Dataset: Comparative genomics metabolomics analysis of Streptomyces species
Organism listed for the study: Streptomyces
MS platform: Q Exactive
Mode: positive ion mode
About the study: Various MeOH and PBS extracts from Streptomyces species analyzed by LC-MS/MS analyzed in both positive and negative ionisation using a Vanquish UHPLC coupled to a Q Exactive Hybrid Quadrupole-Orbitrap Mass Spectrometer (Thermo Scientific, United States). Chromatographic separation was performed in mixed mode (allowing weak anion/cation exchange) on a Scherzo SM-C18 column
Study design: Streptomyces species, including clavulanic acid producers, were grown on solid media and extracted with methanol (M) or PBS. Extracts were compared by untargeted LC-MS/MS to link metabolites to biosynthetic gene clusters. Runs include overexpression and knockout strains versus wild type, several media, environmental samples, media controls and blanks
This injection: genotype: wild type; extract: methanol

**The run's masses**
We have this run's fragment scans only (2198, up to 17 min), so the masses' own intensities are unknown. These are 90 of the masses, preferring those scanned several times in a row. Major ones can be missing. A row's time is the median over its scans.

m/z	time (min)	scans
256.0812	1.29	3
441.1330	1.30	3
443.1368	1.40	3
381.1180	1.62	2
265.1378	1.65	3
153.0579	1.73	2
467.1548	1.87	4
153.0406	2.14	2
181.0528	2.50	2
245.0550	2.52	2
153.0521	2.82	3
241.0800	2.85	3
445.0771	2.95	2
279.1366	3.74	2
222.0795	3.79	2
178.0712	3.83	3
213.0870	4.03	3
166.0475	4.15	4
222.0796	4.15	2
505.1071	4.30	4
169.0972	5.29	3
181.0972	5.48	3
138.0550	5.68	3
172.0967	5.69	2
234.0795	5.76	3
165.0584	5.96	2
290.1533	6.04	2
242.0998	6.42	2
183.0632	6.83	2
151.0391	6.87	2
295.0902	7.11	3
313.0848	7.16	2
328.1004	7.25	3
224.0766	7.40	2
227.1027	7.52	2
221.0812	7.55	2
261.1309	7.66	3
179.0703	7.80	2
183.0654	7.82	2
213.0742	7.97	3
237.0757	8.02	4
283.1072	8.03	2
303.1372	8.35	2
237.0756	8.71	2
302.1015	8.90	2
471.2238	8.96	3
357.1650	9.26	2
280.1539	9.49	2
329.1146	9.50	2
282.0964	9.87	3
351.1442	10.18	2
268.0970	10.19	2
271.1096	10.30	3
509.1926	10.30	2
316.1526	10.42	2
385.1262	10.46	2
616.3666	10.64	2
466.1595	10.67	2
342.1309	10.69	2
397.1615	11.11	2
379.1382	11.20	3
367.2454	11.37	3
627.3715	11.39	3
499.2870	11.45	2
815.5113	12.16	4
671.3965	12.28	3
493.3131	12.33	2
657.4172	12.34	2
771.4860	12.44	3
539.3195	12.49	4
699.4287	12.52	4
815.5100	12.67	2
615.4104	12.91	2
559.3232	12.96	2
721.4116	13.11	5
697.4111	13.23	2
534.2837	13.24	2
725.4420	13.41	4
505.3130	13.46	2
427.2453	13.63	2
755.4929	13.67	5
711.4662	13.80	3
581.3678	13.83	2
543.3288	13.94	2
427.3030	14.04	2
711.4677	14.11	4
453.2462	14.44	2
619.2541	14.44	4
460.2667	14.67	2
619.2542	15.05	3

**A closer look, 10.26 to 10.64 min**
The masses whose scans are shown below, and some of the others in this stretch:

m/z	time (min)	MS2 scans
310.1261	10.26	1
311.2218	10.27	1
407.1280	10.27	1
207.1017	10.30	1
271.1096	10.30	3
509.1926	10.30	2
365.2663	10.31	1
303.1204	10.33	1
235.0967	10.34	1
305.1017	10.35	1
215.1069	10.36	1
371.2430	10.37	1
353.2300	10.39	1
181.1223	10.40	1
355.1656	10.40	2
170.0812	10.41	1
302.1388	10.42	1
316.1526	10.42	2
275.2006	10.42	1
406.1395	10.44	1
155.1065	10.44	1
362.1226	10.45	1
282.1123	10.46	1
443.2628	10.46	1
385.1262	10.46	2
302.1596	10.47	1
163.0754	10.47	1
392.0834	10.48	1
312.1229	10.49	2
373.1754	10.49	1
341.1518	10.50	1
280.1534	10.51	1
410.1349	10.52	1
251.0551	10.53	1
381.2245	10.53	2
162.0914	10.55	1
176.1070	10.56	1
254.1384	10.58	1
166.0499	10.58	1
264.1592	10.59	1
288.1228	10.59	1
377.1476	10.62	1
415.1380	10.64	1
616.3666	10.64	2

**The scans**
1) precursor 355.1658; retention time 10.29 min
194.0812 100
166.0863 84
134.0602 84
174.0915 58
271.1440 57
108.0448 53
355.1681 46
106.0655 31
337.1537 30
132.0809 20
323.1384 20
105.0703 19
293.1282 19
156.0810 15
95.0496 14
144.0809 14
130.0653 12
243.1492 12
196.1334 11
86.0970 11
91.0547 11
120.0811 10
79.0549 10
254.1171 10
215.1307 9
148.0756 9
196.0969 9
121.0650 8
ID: Ion formula probably C20H23N2O4+. This scan alone may not settle the call. Confidence 0.71.
Peak formulas, by exact mass:
- 79.0549 = C6H7+
- 86.0970 = C5H12N+
- 91.0547 = C7H7+
- 95.0496 = C6H7O+
- 105.0703 = C8H9+
- 106.0655 = C7H8N+
- 108.0448 = C6H6NO+
- 120.0811 = C8H10N+
- 121.0650 = C8H9O+
- 130.0653 = C9H8N+
- 132.0809 = C9H10N+
- 134.0602 = C8H8NO+
- 144.0809 = C10H10N+
- 148.0756 = C9H10NO+
- 156.0810 = C11H10N+
- 166.0863 = C9H12NO2+
- 174.0915 = C11H12NO+
- 194.0812 = C10H12NO3+
- 196.0969 = C10H14NO3+
- 196.1334 = C11H18NO2+
- 243.1492 = C15H19N2O+
- 271.1440 = C16H19N2O2+ loss of C4H4O2
- 293.1282 = C18H17N2O2+ loss of C2H6O2
- 355.1681 = C20H23N2O4+ (precursor)

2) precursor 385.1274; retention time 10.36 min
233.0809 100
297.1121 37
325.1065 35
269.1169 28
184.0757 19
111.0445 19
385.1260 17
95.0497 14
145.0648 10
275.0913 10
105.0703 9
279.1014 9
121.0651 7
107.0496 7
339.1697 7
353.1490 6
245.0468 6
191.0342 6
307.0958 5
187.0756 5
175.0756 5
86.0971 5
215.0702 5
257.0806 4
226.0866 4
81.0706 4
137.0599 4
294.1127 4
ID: Neutral losses: C2H4O2 to 325.1065. Fragments with one fitting formula: 121.0651 C8H9O+, 111.0445 C6H7O2+, 107.0496 C7H7O+, 105.0703 C8H9+, 95.0497 C6H7O+.

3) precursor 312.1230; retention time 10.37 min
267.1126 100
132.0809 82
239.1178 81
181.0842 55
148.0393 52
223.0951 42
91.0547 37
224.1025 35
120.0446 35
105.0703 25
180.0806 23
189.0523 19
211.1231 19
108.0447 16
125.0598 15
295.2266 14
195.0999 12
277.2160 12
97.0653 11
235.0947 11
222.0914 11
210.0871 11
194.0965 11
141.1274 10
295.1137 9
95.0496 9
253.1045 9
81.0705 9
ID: The ion is C18H18NO4+. This scan alone may not settle the call.

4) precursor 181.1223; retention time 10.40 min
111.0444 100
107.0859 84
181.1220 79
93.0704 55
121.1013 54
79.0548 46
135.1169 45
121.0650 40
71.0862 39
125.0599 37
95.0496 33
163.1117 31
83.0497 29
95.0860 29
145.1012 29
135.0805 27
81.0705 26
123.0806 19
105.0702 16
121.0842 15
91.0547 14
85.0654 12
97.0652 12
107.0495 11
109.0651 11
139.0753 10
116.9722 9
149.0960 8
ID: The ion is C11H17O2+. Confidence 1.00.
Peak formulas, by exact mass:
- 71.0862 = C5H11+
- 79.0548 = C6H7+
- 81.0705 = C6H9+
- 83.0497 = C5H7O+ loss of C6H10O
- 85.0654 = C5H9O+ loss of C6H8O
- 91.0547 = C7H7+ loss of C4H10O2
- 93.0704 = C7H9+ loss of C4H8O2
- 95.0496 = C6H7O+ loss of C5H10O
- 95.0860 = C7H11+ loss of C4H6O2
- 97.0652 = C6H9O+ loss of C5H8O
- 105.0702 = C8H9+ loss of C3H8O2
- 107.0495 = C7H7O+ loss of C4H10O
- 107.0859 = C8H11+ loss of C3H6O2
- 109.0651 = C7H9O+ loss of C4H8O
- 111.0444 = C6H7O2+ loss of C5H10
- 121.0650 = C8H9O+ loss of C3H8O
- 121.1013 = C9H13+ loss of C2H4O2
- 123.0806 = C8H11O+ loss of C3H6O
- 125.0599 = C7H9O2+ loss of C4H8
- 135.0805 = C9H11O+ loss of C2H6O
- 135.1169 = C10H15+ loss of CH2O2
- 139.0753 = C8H11O2+ loss of C3H6
- 145.1012 = C11H13+ loss of 2 H2O
- 149.0960 = C10H13O+ loss of CH4O
- 163.1117 = C11H15O+ loss of H2O
- 181.1220 = C11H17O2+ (precursor)

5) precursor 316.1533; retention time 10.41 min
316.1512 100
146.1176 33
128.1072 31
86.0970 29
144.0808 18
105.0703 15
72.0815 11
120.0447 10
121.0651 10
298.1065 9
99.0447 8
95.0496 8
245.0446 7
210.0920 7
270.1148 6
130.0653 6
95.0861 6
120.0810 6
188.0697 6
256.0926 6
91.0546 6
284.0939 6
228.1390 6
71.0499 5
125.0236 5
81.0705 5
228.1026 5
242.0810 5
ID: Fragments with one fitting formula: 146.1176 C7H16NO2+, 144.0808 C10H10N+, 130.0653 C9H8N+, 128.1072 C7H14NO+, 125.0236 C6H5O3+, 121.0651 C8H9O+, 120.0810 C8H10N+, 105.0703 C8H9+, 99.0447 C5H7O2+, 95.0861 C7H11+, 95.0496 C6H7O+, 91.0546 C7H7+, 86.0970 C5H12N+, 81.0705 C6H9+, 72.0815 C4H10N+, 71.0499 C4H7O+. Often a marker: 130.0653 (indole methylene), 120.0810 (phenylalanine immonium), 91.0546 (benzyl or tropylium); isomers are possible. Formula candidates: C18H22NO4+ 0.23.

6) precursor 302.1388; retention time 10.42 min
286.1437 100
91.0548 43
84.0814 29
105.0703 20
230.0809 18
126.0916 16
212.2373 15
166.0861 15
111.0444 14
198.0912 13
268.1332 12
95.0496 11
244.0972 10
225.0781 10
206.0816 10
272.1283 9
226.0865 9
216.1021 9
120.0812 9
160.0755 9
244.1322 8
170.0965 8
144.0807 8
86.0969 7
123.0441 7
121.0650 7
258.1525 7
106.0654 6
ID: Ion formula probably C17H20NO4+. Confidence 0.84.
Peak formulas, by exact mass:
- 84.0814 = C5H10N+
- 86.0969 = C5H12N+
- 91.0548 = C7H7+
- 95.0496 = C6H7O+
- 105.0703 = C8H9+
- 106.0654 = C7H8N+
- 111.0444 = C6H7O2+
- 120.0812 = C8H10N+
- 121.0650 = C8H9O+
- 123.0441 = C7H7O2+
- 126.0916 = C7H12NO+
- 144.0807 = C10H10N+
- 160.0755 = C10H10NO+
- 166.0861 = C9H12NO2+
- 170.0965 = C12H12N+
- 198.0912 = C13H12NO+
- 206.0816 = C11H12NO3+ loss of C6H8O
- 216.1021 = C13H14NO2+ loss of C4H6O2
- 225.0781 = C14H11NO2+•
- 226.0865 = C14H12NO2+ loss of C3H8O2
- 230.0809 = C13H12NO3+ loss of C4H8O
- 244.0972 = C14H14NO3+ loss of C3H6O
- 272.1283 = C16H18NO3+ loss of CH2O

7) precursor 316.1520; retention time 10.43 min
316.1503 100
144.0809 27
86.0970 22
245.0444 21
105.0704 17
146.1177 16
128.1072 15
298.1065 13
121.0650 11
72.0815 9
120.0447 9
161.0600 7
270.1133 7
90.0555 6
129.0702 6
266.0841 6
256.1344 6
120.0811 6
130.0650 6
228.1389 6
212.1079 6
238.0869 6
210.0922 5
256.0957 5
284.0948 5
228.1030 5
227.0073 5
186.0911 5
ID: Fragments with one fitting formula: 146.1177 C7H16NO2+, 144.0809 C10H10N+, 130.0650 C9H8N+, 129.0702 C10H9+, 128.1072 C7H14NO+, 121.0650 C8H9O+, 120.0811 C8H10N+, 105.0704 C8H9+, 90.0555 C3H8NO2+, 86.0970 C5H12N+, 72.0815 C4H10N+. Often a marker: 130.0650 (indole methylene), 120.0811 (phenylalanine immonium), 86.0970 (leucine or isoleucine immonium); isomers are possible.

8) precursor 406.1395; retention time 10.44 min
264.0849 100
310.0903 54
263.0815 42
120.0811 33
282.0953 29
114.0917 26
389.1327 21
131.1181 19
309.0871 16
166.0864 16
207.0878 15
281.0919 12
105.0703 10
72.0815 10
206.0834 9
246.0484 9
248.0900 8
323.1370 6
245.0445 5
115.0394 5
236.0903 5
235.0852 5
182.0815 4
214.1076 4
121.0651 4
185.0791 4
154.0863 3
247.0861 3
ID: Fragments with one fitting formula: 131.1181 C6H15N2O+, 120.0811 C8H10N+, 115.0394 C5H7O3+, 114.0917 C6H12NO+, 105.0703 C8H9+, 72.0815 C4H10N+. Often a marker: 120.0811 (phenylalanine immonium); isomers are possible.

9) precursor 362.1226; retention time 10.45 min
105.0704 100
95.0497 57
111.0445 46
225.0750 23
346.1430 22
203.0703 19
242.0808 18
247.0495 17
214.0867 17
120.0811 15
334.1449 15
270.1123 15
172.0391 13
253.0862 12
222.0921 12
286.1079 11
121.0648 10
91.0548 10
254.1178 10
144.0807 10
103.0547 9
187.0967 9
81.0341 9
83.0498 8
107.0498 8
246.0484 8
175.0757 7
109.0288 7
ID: Fragments with one fitting formula: 144.0807 C10H10N+, 121.0648 C8H9O+, 120.0811 C8H10N+, 111.0445 C6H7O2+, 109.0288 C6H5O2+, 107.0498 C7H7O+, 105.0704 C8H9+, 103.0547 C8H7+, 95.0497 C6H7O+, 91.0548 C7H7+, 83.0498 C5H7O+, 81.0341 C5H5O+. Often a marker: 120.0811 (phenylalanine immonium); isomers are possible.

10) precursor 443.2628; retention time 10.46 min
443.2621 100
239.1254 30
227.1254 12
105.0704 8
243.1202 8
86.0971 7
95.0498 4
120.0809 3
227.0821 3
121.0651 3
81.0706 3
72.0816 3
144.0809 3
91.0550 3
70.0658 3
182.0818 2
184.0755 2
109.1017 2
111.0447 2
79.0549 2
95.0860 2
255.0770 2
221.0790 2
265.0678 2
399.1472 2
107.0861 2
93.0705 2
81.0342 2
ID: Fragments with one fitting formula: 144.0809 C10H10N+, 121.0651 C8H9O+, 120.0809 C8H10N+, 111.0447 C6H7O2+, 109.1017 C8H13+, 107.0861 C8H11+, 105.0704 C8H9+, 95.0860 C7H11+, 95.0498 C6H7O+, 93.0705 C7H9+, 91.0550 C7H7+, 86.0971 C5H12N+, 81.0706 C6H9+, 81.0342 C5H5O+, 79.0549 C6H7+, 70.0658 C4H8N+.

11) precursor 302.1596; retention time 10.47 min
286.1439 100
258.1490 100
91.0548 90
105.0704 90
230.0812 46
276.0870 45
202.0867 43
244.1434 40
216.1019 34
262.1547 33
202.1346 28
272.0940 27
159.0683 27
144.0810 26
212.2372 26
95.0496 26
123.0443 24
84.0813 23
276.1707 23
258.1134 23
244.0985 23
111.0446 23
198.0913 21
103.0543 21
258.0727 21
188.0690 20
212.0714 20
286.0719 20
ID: Fragments with one fitting formula: 123.0443 C7H7O2+, 111.0446 C6H7O2+, 105.0704 C8H9+, 95.0496 C6H7O+, 91.0548 C7H7+, 84.0813 C5H10N+. Often a marker: 91.0548 (benzyl or tropylium), 84.0813 (lysine or pipecolate immonium); isomers are possible.

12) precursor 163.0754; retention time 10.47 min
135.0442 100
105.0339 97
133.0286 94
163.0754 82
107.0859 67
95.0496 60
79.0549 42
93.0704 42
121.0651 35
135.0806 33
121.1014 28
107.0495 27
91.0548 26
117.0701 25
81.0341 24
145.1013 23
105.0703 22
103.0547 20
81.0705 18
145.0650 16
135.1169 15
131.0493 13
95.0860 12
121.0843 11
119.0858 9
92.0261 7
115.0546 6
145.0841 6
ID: The ion is C10H11O2+. Confidence 1.00.
Peak formulas, by exact mass:
- 79.0549 = C6H7+ loss of C4H4O2
- 81.0341 = C5H5O+ loss of C5H6O
- 81.0705 = C6H9+ loss of C4H2O2
- 91.0548 = C7H7+ loss of C3H4O2
- 93.0704 = C7H9+ loss of C3H2O2
- 95.0496 = C6H7O+ loss of C4H4O
- 103.0547 = C8H7+ loss of C2H4O2
- 105.0339 = C7H5O+ loss of C3H6O
- 105.0703 = C8H9+ loss of C2H2O2
- 107.0495 = C7H7O+ loss of C3H4O
- 107.0859 = C8H11+ loss of C2O2
- 115.0546 = C9H7+ loss of CH4O2
- 117.0701 = C9H9+ loss of CH2O2
- 119.0858 = C9H11+ loss of CO2
- 121.0651 = C8H9O+ loss of C2H2O
- 131.0493 = C9H7O+ loss of CH4O
- 133.0286 = C8H5O2+ loss of C2H6
- 135.0442 = C8H7O2+ loss of C2H4
- 135.0806 = C9H11O+ loss of CO
- 145.0650 = C10H9O+ loss of H2O
- 163.0754 = C10H11O2+ (precursor)

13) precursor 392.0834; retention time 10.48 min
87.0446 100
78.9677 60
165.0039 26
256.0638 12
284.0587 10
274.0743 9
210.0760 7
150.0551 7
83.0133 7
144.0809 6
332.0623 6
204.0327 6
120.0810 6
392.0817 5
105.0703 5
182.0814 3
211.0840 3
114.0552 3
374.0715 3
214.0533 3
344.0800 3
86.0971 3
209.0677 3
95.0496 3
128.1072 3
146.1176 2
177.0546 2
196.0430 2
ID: Fragments with one fitting formula: 144.0809 C10H10N+, 120.0810 C8H10N+, 105.0703 C8H9+, 87.0446 C4H7O2+, 83.0133 C4H3O2+. Formula candidates: C15H22NO7S2+ 0.10.

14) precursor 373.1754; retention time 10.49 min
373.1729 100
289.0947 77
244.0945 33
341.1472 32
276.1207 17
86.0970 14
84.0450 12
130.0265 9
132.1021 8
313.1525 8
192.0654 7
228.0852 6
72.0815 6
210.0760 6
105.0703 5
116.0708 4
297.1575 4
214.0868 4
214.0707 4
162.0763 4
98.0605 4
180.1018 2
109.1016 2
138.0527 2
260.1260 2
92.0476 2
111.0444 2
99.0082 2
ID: Fragments with one fitting formula: 132.1021 C6H14NO2+, 116.0708 C5H10NO2+, 105.0703 C8H9+, 86.0970 C5H12N+, 84.0450 C4H6NO+, 72.0815 C4H10N+. Often a marker: 86.0970 (leucine or isoleucine immonium), 84.0450 (glutamate or glutamine fragment); isomers are possible.

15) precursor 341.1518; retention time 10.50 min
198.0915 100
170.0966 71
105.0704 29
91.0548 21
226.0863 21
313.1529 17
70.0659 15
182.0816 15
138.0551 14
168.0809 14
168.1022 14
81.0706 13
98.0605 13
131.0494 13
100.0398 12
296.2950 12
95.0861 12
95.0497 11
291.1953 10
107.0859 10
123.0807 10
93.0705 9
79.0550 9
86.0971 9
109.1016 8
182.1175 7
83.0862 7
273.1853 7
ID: Fragments with one fitting formula: 170.0966 C12H12N+, 138.0551 C7H8NO2+, 123.0807 C8H11O+, 109.1016 C8H13+, 107.0859 C8H11+, 105.0704 C8H9+, 100.0398 C4H6NO2+, 98.0605 C5H8NO+, 95.0861 C7H11+, 95.0497 C6H7O+, 93.0705 C7H9+, 91.0548 C7H7+, 86.0971 C5H12N+, 83.0862 C6H11+, 81.0706 C6H9+, 79.0550 C6H7+, 70.0659 C4H8N+. Often a marker: 91.0548 (benzyl or tropylium), 70.0659 (proline immonium); isomers are possible.

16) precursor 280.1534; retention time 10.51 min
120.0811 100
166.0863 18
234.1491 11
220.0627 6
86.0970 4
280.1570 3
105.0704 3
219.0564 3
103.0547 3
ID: The ion is C15H22NO4+. Confidence 1.00. Likely class: Carboxylic acids and derivatives.
Peak formulas, by exact mass:
- 120.0811 = C8H10N+
- 166.0863 = C9H12NO2+
- 234.1491 = C14H20NO2+ loss of CH2O2
- 280.1570 = C15H22NO4+ (precursor)

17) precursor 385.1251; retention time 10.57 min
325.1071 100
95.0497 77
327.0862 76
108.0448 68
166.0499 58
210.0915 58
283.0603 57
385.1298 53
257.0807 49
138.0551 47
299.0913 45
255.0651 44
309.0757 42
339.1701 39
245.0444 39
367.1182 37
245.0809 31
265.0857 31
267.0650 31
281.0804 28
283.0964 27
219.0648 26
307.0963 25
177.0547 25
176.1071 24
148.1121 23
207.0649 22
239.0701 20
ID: Reads as metal adduct ion. Confidence 0.52.

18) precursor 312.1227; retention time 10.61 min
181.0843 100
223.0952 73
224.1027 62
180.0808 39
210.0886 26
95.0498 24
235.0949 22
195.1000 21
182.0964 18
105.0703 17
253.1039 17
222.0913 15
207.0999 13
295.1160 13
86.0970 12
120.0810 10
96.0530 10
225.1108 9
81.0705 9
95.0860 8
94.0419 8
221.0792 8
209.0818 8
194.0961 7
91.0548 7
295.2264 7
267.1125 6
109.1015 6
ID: Ion formula probably C18H18NO4+.

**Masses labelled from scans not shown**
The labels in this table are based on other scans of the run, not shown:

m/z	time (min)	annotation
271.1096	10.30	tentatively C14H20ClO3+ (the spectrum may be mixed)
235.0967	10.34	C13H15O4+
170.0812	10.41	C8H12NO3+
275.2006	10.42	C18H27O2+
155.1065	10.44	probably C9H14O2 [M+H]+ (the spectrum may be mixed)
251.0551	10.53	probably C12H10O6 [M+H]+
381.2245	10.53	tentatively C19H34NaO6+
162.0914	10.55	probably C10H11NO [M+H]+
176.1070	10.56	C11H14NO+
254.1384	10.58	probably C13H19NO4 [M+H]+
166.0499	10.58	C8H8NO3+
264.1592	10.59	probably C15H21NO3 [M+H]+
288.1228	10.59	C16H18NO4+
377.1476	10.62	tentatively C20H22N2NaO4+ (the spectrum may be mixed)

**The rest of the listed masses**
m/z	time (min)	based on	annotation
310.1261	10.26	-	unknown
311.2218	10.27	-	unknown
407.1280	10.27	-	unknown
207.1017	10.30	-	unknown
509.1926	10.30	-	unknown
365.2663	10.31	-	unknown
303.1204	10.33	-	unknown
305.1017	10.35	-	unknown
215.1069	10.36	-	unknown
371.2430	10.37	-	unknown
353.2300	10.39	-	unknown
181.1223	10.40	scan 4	C11H17O2+
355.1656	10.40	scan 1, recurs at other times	tentatively C20H23N2O4+ (perhaps background, or a peak's tail)
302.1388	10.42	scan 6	tentatively C17H20NO4+
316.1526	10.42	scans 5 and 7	unknown
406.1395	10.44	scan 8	unknown
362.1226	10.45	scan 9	unknown
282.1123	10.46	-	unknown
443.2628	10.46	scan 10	unknown
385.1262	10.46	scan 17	probably a metal adduct ion
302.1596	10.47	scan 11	unknown
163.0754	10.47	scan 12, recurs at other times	C10H11O2+ (perhaps background, or a peak's tail)
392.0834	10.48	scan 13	unknown
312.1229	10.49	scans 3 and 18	probably C18H18NO4+
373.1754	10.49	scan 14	unknown
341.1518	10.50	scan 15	unknown
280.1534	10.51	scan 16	C15H22NO4+
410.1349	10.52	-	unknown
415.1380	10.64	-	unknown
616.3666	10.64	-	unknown